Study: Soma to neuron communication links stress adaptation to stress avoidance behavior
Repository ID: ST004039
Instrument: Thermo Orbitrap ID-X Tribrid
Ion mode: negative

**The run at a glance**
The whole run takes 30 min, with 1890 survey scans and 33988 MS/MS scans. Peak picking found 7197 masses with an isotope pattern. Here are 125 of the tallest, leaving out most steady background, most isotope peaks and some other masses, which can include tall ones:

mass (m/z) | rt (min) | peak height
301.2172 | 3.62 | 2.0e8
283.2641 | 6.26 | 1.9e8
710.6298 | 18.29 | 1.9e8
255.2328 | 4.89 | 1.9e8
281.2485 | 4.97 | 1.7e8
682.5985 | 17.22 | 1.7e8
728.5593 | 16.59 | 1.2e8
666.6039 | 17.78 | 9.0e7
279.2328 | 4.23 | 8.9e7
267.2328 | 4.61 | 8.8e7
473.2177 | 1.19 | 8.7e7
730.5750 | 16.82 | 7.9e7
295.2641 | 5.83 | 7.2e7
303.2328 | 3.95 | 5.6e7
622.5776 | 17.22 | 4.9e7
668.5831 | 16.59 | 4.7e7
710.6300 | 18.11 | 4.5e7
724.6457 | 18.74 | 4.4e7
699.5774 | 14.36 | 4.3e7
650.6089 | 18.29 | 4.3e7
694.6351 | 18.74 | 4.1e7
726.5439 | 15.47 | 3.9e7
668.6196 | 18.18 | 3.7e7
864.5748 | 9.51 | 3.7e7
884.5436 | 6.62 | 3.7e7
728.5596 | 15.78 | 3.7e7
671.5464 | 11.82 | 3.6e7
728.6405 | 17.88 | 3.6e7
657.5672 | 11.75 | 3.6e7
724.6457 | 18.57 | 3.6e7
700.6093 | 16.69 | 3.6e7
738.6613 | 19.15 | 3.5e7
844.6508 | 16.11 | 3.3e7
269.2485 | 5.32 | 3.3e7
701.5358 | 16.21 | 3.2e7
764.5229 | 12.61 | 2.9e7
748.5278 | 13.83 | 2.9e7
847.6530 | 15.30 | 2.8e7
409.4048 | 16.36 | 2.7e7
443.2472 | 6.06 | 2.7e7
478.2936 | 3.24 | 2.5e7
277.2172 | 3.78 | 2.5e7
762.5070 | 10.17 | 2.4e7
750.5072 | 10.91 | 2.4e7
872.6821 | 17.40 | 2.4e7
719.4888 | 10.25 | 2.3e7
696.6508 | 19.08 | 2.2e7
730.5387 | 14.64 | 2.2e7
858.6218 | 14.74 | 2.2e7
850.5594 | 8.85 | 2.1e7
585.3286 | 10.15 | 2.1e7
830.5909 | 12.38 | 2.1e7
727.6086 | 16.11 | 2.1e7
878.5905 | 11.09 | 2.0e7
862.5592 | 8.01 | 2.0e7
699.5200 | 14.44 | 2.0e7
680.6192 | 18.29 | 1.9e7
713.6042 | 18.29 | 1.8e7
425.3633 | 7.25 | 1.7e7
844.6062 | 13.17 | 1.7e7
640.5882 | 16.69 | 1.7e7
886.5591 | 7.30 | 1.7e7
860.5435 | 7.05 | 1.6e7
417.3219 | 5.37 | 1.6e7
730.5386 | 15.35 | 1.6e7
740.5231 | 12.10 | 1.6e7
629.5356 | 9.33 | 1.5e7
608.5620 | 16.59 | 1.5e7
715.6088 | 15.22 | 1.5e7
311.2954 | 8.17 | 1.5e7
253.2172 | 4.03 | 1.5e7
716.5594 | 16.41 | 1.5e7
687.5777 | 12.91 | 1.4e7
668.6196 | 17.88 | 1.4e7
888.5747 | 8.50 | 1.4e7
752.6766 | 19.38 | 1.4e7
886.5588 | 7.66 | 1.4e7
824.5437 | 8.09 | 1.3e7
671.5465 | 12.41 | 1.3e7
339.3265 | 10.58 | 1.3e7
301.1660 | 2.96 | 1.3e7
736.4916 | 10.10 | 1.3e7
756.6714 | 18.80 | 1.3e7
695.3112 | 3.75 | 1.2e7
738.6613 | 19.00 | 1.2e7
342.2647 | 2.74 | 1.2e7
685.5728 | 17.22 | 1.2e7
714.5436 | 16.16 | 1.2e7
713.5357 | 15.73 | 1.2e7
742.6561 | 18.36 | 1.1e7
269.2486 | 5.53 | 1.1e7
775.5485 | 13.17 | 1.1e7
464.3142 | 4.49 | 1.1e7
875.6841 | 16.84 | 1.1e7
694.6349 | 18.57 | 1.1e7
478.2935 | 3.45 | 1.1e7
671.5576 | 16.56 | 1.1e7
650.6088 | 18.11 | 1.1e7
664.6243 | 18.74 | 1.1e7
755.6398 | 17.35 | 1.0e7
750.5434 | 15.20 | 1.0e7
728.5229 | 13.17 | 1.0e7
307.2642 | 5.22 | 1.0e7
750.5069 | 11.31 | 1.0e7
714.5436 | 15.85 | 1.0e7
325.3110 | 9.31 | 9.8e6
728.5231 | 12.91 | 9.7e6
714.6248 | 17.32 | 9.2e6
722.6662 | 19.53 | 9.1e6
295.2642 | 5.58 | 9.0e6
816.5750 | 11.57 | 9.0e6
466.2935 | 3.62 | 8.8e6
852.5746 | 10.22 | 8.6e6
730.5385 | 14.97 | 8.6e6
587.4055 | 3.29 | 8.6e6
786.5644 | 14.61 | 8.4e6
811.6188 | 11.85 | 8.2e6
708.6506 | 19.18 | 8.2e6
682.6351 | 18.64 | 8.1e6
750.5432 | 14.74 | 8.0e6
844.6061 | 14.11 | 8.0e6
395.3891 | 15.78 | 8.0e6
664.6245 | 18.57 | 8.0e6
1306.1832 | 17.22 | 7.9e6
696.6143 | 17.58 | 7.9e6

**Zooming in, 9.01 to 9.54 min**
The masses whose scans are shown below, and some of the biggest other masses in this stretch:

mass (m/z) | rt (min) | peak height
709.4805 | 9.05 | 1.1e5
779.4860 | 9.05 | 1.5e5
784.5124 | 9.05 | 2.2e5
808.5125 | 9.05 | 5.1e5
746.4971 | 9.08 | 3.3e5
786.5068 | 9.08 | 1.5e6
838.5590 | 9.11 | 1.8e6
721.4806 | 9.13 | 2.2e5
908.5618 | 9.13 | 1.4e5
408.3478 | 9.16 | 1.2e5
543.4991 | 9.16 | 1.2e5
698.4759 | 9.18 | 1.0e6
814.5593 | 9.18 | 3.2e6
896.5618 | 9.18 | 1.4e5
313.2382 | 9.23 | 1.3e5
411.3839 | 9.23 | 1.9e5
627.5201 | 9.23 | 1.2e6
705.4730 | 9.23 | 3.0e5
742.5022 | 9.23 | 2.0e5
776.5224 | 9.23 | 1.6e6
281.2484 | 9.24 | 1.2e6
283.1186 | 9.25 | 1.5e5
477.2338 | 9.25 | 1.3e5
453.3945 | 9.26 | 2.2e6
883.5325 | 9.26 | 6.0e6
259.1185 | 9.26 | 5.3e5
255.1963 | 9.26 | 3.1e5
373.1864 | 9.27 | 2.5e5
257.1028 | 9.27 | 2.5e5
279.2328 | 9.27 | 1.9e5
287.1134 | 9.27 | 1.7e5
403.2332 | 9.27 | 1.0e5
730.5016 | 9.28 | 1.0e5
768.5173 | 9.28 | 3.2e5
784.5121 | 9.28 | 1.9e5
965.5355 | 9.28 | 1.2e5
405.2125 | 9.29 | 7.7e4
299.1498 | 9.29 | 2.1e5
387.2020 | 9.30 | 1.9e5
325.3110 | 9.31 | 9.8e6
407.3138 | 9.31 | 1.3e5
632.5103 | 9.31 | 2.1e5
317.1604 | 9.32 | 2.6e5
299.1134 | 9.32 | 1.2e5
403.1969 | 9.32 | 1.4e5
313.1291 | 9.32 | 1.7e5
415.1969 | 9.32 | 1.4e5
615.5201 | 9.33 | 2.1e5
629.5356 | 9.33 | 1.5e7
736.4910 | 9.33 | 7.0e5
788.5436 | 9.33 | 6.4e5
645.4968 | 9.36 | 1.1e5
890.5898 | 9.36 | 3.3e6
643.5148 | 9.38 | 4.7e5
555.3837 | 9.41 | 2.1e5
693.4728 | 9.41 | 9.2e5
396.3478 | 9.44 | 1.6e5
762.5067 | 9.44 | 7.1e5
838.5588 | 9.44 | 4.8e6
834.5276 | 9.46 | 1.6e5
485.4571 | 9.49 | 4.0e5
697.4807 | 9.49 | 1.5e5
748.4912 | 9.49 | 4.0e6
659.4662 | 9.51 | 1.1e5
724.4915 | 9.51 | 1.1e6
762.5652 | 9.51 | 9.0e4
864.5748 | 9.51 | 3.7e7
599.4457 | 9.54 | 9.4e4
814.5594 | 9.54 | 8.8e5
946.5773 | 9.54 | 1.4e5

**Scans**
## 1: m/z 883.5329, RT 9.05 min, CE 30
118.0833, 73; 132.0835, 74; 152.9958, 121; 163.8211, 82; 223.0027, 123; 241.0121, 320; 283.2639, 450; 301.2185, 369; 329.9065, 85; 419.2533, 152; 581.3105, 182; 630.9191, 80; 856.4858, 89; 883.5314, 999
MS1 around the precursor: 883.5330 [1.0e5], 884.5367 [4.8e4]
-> Lipid: PI 18:0_20:5 (C47H81O13P, [M-H]-). Double-bond positions are not determined.
Fragment ions: 152.9958: C3H6O5P- | 241.0121: C6H10O8P- | 283.2639: C18H35O2- | 581.3105: C27H50O11P- | 883.5314: precursor

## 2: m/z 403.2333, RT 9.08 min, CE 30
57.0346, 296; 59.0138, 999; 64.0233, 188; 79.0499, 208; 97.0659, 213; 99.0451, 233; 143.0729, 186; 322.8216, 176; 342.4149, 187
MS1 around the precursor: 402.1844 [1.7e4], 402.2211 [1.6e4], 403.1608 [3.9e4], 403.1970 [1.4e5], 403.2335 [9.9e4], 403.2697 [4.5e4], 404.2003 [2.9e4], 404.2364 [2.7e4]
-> Composition C20H35O8-; not identified further. (p = 0.95).
Fragment ions: 57.0346: C3H5O- | 59.0138: C2H3O2- | 97.0659: C6H9O- | 99.0451: C5H7O2-

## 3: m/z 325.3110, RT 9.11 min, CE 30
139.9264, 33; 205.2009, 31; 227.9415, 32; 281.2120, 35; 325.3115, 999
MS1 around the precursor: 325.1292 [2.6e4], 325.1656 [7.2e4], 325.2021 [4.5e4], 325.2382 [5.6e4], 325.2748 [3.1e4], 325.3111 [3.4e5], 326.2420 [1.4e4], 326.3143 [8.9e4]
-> Composition C21H41O2-; not identified further. A better scan would help confirm this.

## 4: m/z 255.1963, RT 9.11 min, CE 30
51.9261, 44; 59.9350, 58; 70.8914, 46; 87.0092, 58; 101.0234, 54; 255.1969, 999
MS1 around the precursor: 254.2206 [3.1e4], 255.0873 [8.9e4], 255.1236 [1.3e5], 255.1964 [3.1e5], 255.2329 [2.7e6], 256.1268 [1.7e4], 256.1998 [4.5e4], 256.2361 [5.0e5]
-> Ion formula probably C15H27O3-. The spectrum may be mixed.

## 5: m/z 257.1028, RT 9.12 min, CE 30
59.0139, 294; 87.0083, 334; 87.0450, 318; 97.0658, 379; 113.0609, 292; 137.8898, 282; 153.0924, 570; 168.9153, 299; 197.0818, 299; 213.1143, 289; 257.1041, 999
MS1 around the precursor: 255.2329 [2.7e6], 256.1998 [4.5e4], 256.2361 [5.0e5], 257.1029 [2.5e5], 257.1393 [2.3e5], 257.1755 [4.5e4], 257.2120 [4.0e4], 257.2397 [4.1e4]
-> Ion formula probably C12H17O6-. (p = 0.89) The spectrum may be mixed.
Fragment ions: 59.0139: C2H3O2- (loss of C10H14O4) | 87.0083: C3H3O3- (loss of C9H14O3) | 87.0450: C4H7O2- (loss of C8H10O4) | 97.0658: C6H9O- (loss of C6H8O5) | 113.0609: C6H9O2- (loss of C6H8O4) | 153.0924: C9H13O2- (loss of C3H4O4) | 197.0818: C10H13O4- (loss of C2H4O2) | 257.1041: precursor

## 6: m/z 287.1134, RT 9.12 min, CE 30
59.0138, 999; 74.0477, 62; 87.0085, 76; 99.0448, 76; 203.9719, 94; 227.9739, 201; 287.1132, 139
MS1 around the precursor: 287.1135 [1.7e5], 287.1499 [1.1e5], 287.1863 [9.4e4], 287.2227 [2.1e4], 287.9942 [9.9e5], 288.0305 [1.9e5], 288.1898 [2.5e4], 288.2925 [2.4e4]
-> Ion formula probably C13H19O7-. (p = 0.56) The spectrum may be mixed.
Fragment ions: 59.0138: C2H3O2- | 87.0085: C3H3O3- | 99.0448: C5H7O2- (loss of C8H12O5) | 287.1132: precursor

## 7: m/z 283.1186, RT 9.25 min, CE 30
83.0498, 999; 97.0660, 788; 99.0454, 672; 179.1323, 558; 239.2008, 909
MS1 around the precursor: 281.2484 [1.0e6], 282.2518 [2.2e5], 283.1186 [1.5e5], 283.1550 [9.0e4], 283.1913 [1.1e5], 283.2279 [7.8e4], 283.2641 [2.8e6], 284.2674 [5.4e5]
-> Composition C14H19O6-; not identified further. A better scan would help confirm this. (p = 0.96) The spectrum may be mixed.
Fragment ions: 83.0498: C5H7O- | 97.0660: C6H9O- (loss of C8H10O5) | 99.0454: C5H7O2- (loss of C9H12O4)

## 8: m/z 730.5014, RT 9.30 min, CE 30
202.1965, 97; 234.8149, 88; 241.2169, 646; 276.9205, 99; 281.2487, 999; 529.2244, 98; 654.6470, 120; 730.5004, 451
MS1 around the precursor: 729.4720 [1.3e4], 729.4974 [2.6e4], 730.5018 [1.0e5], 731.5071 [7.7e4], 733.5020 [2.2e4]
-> Formula candidates: C39H73NO9P- 0.82. Top candidate: [M-H]- of C39H74NO9P. Under C39H73NO9P-: peaks explained: 281.2487 C18H33O2-, 241.2169 C15H29O2-. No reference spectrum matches.

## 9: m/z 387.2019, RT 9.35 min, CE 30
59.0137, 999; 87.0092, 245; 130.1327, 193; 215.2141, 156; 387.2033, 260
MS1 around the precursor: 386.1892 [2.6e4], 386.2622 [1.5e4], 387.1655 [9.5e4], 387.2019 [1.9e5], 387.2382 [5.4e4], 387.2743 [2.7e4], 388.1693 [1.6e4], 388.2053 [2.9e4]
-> Composition C19H31O8-; not identified further. (p = 0.94).
Fragment ions: 59.0137: C2H3O2- | 87.0092: C3H3O3- | 387.2033: precursor

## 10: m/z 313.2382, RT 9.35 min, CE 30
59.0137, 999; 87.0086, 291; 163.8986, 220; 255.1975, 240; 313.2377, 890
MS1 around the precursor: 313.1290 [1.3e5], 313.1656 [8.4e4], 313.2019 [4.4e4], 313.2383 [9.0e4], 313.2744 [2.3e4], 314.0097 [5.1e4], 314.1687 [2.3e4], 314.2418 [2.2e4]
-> Composition C18H33O4-; not identified further. (p = 0.91).
Fragment ions: 59.0137: C2H3O2- | 87.0086: C3H3O3- | 313.2377: precursor

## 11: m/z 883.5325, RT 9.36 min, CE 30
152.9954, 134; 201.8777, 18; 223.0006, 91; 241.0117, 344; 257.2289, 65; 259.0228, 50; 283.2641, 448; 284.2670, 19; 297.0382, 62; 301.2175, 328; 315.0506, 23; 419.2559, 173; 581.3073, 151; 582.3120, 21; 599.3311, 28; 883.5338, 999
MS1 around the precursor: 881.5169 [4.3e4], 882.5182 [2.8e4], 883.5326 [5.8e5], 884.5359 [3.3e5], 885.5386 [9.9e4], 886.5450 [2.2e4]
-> [M-H]- of PI 18:0_20:5, C47H81O13P (rule-based lipid annotation).
Fragment ions: 152.9954: C3H6O5P- | 223.0006: C6H8O7P- | 241.0117: C6H10O8P- | 259.0228: C6H12O9P- | 283.2641: C18H35O2- | 297.0382: C9H14O9P- | 301.2175: C20H29O2- | 315.0506: C16H11O7- | 419.2559: C21H40O6P- | 883.5338: precursor

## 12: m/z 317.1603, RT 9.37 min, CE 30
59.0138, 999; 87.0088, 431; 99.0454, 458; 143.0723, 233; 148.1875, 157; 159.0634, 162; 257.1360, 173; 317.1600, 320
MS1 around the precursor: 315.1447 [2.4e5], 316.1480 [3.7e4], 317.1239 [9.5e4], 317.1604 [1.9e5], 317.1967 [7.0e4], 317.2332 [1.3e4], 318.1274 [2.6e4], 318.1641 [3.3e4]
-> Composition C15H25O7-; not identified further. (p = 0.92).
Fragment ions: 59.0138: C2H3O2- | 87.0088: C3H3O3- | 99.0454: C5H7O2- | 143.0723: C7H11O3- (loss of C8H14O4) | 317.1600: precursor

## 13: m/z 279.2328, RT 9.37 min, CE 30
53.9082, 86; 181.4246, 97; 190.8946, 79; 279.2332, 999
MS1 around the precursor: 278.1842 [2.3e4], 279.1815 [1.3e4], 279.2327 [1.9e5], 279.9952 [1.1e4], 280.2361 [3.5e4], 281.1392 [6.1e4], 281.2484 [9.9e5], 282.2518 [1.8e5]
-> Ion formula probably C18H31O2-. A better scan would help confirm this.

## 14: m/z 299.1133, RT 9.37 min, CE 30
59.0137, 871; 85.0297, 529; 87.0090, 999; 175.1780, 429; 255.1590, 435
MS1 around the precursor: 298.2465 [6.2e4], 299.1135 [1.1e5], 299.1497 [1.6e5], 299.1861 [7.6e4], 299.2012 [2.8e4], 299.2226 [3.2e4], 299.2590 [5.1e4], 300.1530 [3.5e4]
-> Composition C14H19O7-; not identified further. (p = 0.96).
Fragment ions: 59.0137: C2H3O2- | 85.0297: C4H5O2- | 87.0090: C3H3O3-

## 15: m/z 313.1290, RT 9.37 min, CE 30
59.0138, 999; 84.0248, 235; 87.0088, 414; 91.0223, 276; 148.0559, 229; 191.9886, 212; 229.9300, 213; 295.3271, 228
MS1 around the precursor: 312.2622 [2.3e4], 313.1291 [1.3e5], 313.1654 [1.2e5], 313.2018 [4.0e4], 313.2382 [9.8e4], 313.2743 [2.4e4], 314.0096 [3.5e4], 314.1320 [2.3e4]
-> Ion formula probably C15H21O7-. A better scan would help confirm this. (p = 0.86) The spectrum may be mixed.
Fragment ions: 59.0138: C2H3O2- | 87.0088: C3H3O3-

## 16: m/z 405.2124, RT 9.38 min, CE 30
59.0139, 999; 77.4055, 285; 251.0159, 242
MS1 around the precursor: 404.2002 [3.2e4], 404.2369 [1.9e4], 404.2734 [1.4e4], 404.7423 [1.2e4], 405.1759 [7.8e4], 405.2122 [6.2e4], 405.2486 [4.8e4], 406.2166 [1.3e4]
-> Ion formula probably C19H33O9-. A better scan would help confirm this. (p = 0.88) The spectrum may be mixed.
Fragment ions: 59.0139: C2H3O2-

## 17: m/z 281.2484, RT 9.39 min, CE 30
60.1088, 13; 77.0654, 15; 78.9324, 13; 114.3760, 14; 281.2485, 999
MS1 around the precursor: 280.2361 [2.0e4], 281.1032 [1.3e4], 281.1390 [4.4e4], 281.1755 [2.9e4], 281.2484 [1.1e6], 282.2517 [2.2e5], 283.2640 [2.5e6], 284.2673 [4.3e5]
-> Ion formula probably C18H33O2-. A better scan would help confirm this.

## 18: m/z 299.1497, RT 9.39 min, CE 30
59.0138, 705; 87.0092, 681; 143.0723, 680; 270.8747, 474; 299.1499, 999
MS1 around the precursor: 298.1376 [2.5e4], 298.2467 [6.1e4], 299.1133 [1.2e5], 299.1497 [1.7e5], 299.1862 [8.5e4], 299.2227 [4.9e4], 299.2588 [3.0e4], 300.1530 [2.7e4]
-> Composition C15H23O6-; not identified further. (p = 0.93).
Fragment ions: 59.0138: C2H3O2- | 87.0092: C3H3O3- | 143.0723: C7H11O3- (loss of C8H12O3) | 299.1499: precursor

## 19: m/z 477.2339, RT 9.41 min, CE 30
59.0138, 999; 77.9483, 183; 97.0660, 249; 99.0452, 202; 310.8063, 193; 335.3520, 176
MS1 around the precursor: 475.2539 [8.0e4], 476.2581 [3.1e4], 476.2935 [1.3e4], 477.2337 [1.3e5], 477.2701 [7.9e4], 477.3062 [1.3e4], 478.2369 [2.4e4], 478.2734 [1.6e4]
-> Composition C22H37O11-; not identified further. (p = 0.96).
Fragment ions: 59.0138: C2H3O2- | 97.0660: C6H9O- | 99.0452: C5H7O2-

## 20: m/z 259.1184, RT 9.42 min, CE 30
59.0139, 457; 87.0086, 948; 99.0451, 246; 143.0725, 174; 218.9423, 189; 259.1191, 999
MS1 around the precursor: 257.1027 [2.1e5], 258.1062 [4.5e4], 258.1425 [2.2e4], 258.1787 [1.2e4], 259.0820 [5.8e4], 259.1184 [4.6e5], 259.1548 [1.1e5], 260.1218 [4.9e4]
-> Composition C12H19O6-; not identified further. (p = 1.00).
Fragment ions: 59.0139: C2H3O2- | 87.0086: C3H3O3- (loss of C9H16O3) | 99.0451: C5H7O2- (loss of C7H12O4) | 259.1191: precursor

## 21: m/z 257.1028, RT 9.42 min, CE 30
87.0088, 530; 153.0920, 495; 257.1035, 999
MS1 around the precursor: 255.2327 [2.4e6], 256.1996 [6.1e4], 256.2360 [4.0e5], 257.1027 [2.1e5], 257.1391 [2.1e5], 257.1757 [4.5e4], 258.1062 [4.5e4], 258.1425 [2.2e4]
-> Composition C12H17O6-; not identified further. (p = 0.94).
Fragment ions: 87.0088: C3H3O3- (loss of C9H14O3) | 153.0920: C9H13O2- (loss of C3H4O4) | 257.1035: precursor

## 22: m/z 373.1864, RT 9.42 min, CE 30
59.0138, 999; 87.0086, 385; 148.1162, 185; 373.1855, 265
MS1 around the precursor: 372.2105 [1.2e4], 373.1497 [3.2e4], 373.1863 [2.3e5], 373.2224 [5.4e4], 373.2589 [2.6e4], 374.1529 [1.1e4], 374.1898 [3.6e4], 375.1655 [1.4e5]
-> Composition C18H29O8-; not identified further. (p = 0.90).
Fragment ions: 59.0138: C2H3O2- | 87.0086: C3H3O3- | 373.1855: precursor

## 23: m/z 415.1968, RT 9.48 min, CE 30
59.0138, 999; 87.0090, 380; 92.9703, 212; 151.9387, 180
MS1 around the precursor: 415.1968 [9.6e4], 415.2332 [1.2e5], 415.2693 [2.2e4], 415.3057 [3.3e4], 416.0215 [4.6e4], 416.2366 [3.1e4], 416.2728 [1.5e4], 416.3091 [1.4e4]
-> Ion formula probably C20H31O9-. (p = 0.88) The spectrum may be mixed.
Fragment ions: 59.0138: C2H3O2- | 87.0090: C3H3O3-

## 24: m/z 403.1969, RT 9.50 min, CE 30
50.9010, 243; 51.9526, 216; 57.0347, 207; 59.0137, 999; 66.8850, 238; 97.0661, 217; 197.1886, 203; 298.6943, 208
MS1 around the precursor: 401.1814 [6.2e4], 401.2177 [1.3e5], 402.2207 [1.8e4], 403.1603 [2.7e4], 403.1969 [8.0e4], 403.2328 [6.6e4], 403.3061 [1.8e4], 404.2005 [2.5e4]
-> Ion formula probably C19H31O9-. (p = 0.65) The spectrum may be mixed.
Fragment ions: 57.0347: C3H5O- | 59.0137: C2H3O2- | 97.0661: C6H9O-

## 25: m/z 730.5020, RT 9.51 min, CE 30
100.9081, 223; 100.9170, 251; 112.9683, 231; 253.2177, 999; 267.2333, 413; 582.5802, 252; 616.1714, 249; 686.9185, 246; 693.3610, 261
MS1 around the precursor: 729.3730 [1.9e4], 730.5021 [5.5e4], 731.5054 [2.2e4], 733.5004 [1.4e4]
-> Formula candidates: C39H73NO9P- 0.61. Top candidate: [M-H]- of C39H74NO9P. Under C39H73NO9P-: assigned product ions: 267.2333 C17H31O2-, 253.2177 C16H29O2-. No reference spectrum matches.

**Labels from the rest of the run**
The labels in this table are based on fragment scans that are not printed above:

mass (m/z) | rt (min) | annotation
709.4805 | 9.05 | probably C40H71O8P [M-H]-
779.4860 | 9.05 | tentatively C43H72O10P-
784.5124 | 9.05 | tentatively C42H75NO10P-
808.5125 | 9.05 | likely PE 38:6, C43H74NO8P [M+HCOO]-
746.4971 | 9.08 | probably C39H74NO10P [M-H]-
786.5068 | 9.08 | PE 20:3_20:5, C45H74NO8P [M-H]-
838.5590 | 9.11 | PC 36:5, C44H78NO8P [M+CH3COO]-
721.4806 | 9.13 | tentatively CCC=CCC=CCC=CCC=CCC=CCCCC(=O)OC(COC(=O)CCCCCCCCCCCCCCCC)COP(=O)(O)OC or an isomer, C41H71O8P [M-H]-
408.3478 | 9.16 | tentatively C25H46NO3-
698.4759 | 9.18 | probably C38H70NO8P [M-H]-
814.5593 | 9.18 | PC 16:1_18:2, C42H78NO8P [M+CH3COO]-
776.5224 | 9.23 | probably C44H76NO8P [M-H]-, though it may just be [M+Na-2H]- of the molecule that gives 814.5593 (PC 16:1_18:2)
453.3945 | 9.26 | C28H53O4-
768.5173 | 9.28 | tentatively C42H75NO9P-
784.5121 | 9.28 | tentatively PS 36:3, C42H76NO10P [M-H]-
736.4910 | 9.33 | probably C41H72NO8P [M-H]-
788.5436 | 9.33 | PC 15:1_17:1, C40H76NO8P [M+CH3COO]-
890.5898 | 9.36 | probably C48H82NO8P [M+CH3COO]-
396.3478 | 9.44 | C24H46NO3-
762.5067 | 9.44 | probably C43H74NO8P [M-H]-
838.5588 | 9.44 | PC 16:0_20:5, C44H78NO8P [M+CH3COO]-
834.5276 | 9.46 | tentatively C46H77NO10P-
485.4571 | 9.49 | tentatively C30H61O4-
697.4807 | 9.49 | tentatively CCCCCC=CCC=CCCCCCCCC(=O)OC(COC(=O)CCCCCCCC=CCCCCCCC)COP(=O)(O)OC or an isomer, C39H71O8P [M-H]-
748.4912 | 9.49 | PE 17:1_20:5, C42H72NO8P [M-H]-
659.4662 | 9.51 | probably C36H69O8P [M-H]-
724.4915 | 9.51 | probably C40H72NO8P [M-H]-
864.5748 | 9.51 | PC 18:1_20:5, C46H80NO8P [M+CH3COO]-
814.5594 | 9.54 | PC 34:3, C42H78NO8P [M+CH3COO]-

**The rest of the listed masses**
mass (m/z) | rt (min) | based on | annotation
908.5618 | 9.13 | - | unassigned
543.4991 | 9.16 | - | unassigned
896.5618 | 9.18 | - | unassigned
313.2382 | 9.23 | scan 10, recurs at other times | C18H33O4- (perhaps background, or a peak's tail)
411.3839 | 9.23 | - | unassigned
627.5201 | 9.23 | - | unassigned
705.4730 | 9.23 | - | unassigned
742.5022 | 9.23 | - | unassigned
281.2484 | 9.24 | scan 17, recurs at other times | tentatively C18H33O2- (perhaps background, or a peak's tail)
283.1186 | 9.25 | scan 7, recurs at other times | probably C14H19O6- (the spectrum may be mixed) (perhaps background, or a peak's tail)
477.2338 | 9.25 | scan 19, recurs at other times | C22H37O11- (perhaps background, or a peak's tail)
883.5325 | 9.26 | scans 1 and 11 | PI 18:0_20:5, C47H81O13P [M-H]-
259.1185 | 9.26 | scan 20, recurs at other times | C12H19O6- (perhaps background, or a peak's tail)
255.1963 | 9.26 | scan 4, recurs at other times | tentatively C15H27O3- (the spectrum may be mixed) (perhaps background, or a peak's tail)
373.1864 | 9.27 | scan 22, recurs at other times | C18H29O8- (perhaps background, or a peak's tail)
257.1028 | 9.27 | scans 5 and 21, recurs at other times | tentatively C12H17O6- (the spectrum may be mixed) (perhaps background, or a peak's tail)
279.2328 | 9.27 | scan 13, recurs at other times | tentatively C18H31O2- (perhaps background, or a peak's tail)
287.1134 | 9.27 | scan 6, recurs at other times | tentatively C13H19O7- (the spectrum may be mixed) (perhaps background, or a peak's tail)
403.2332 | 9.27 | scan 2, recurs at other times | C20H35O8- (perhaps background, or a peak's tail)
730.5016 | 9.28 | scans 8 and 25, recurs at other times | unassigned (perhaps background, or a peak's tail)
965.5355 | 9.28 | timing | probably [M-H+CH3COONa]- of the molecule that gives 883.5325 (PI 18:0_20:5)
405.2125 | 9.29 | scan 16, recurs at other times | tentatively C19H33O9- (the spectrum may be mixed) (perhaps background, or a peak's tail)
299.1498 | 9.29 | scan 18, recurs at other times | C15H23O6- (perhaps background, or a peak's tail)
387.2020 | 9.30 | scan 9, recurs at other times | C19H31O8- (perhaps background, or a peak's tail)
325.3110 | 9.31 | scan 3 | probably C21H41O2-
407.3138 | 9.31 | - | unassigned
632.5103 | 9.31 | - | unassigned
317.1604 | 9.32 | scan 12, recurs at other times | C15H25O7- (perhaps background, or a peak's tail)
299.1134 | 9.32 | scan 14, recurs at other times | C14H19O7- (perhaps background, or a peak's tail)
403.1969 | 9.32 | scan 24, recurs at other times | tentatively C19H31O9- (the spectrum may be mixed) (perhaps background, or a peak's tail)
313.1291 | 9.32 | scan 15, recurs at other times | tentatively C15H21O7- (the spectrum may be mixed) (perhaps background, or a peak's tail)
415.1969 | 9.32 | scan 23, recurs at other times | tentatively C20H31O9- (the spectrum may be mixed) (perhaps background, or a peak's tail)
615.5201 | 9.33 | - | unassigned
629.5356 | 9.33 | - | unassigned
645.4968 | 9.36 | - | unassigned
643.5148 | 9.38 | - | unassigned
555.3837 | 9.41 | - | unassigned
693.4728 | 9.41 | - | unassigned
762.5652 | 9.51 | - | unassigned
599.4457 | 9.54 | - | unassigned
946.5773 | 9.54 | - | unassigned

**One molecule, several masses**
- At 9.26 min, 2 masses probably come from one molecule, PI 18:0_20:5 (C47H81O13P): 883.5325 [M-H]- and 965.5355 [M-H+CH3COONa]-.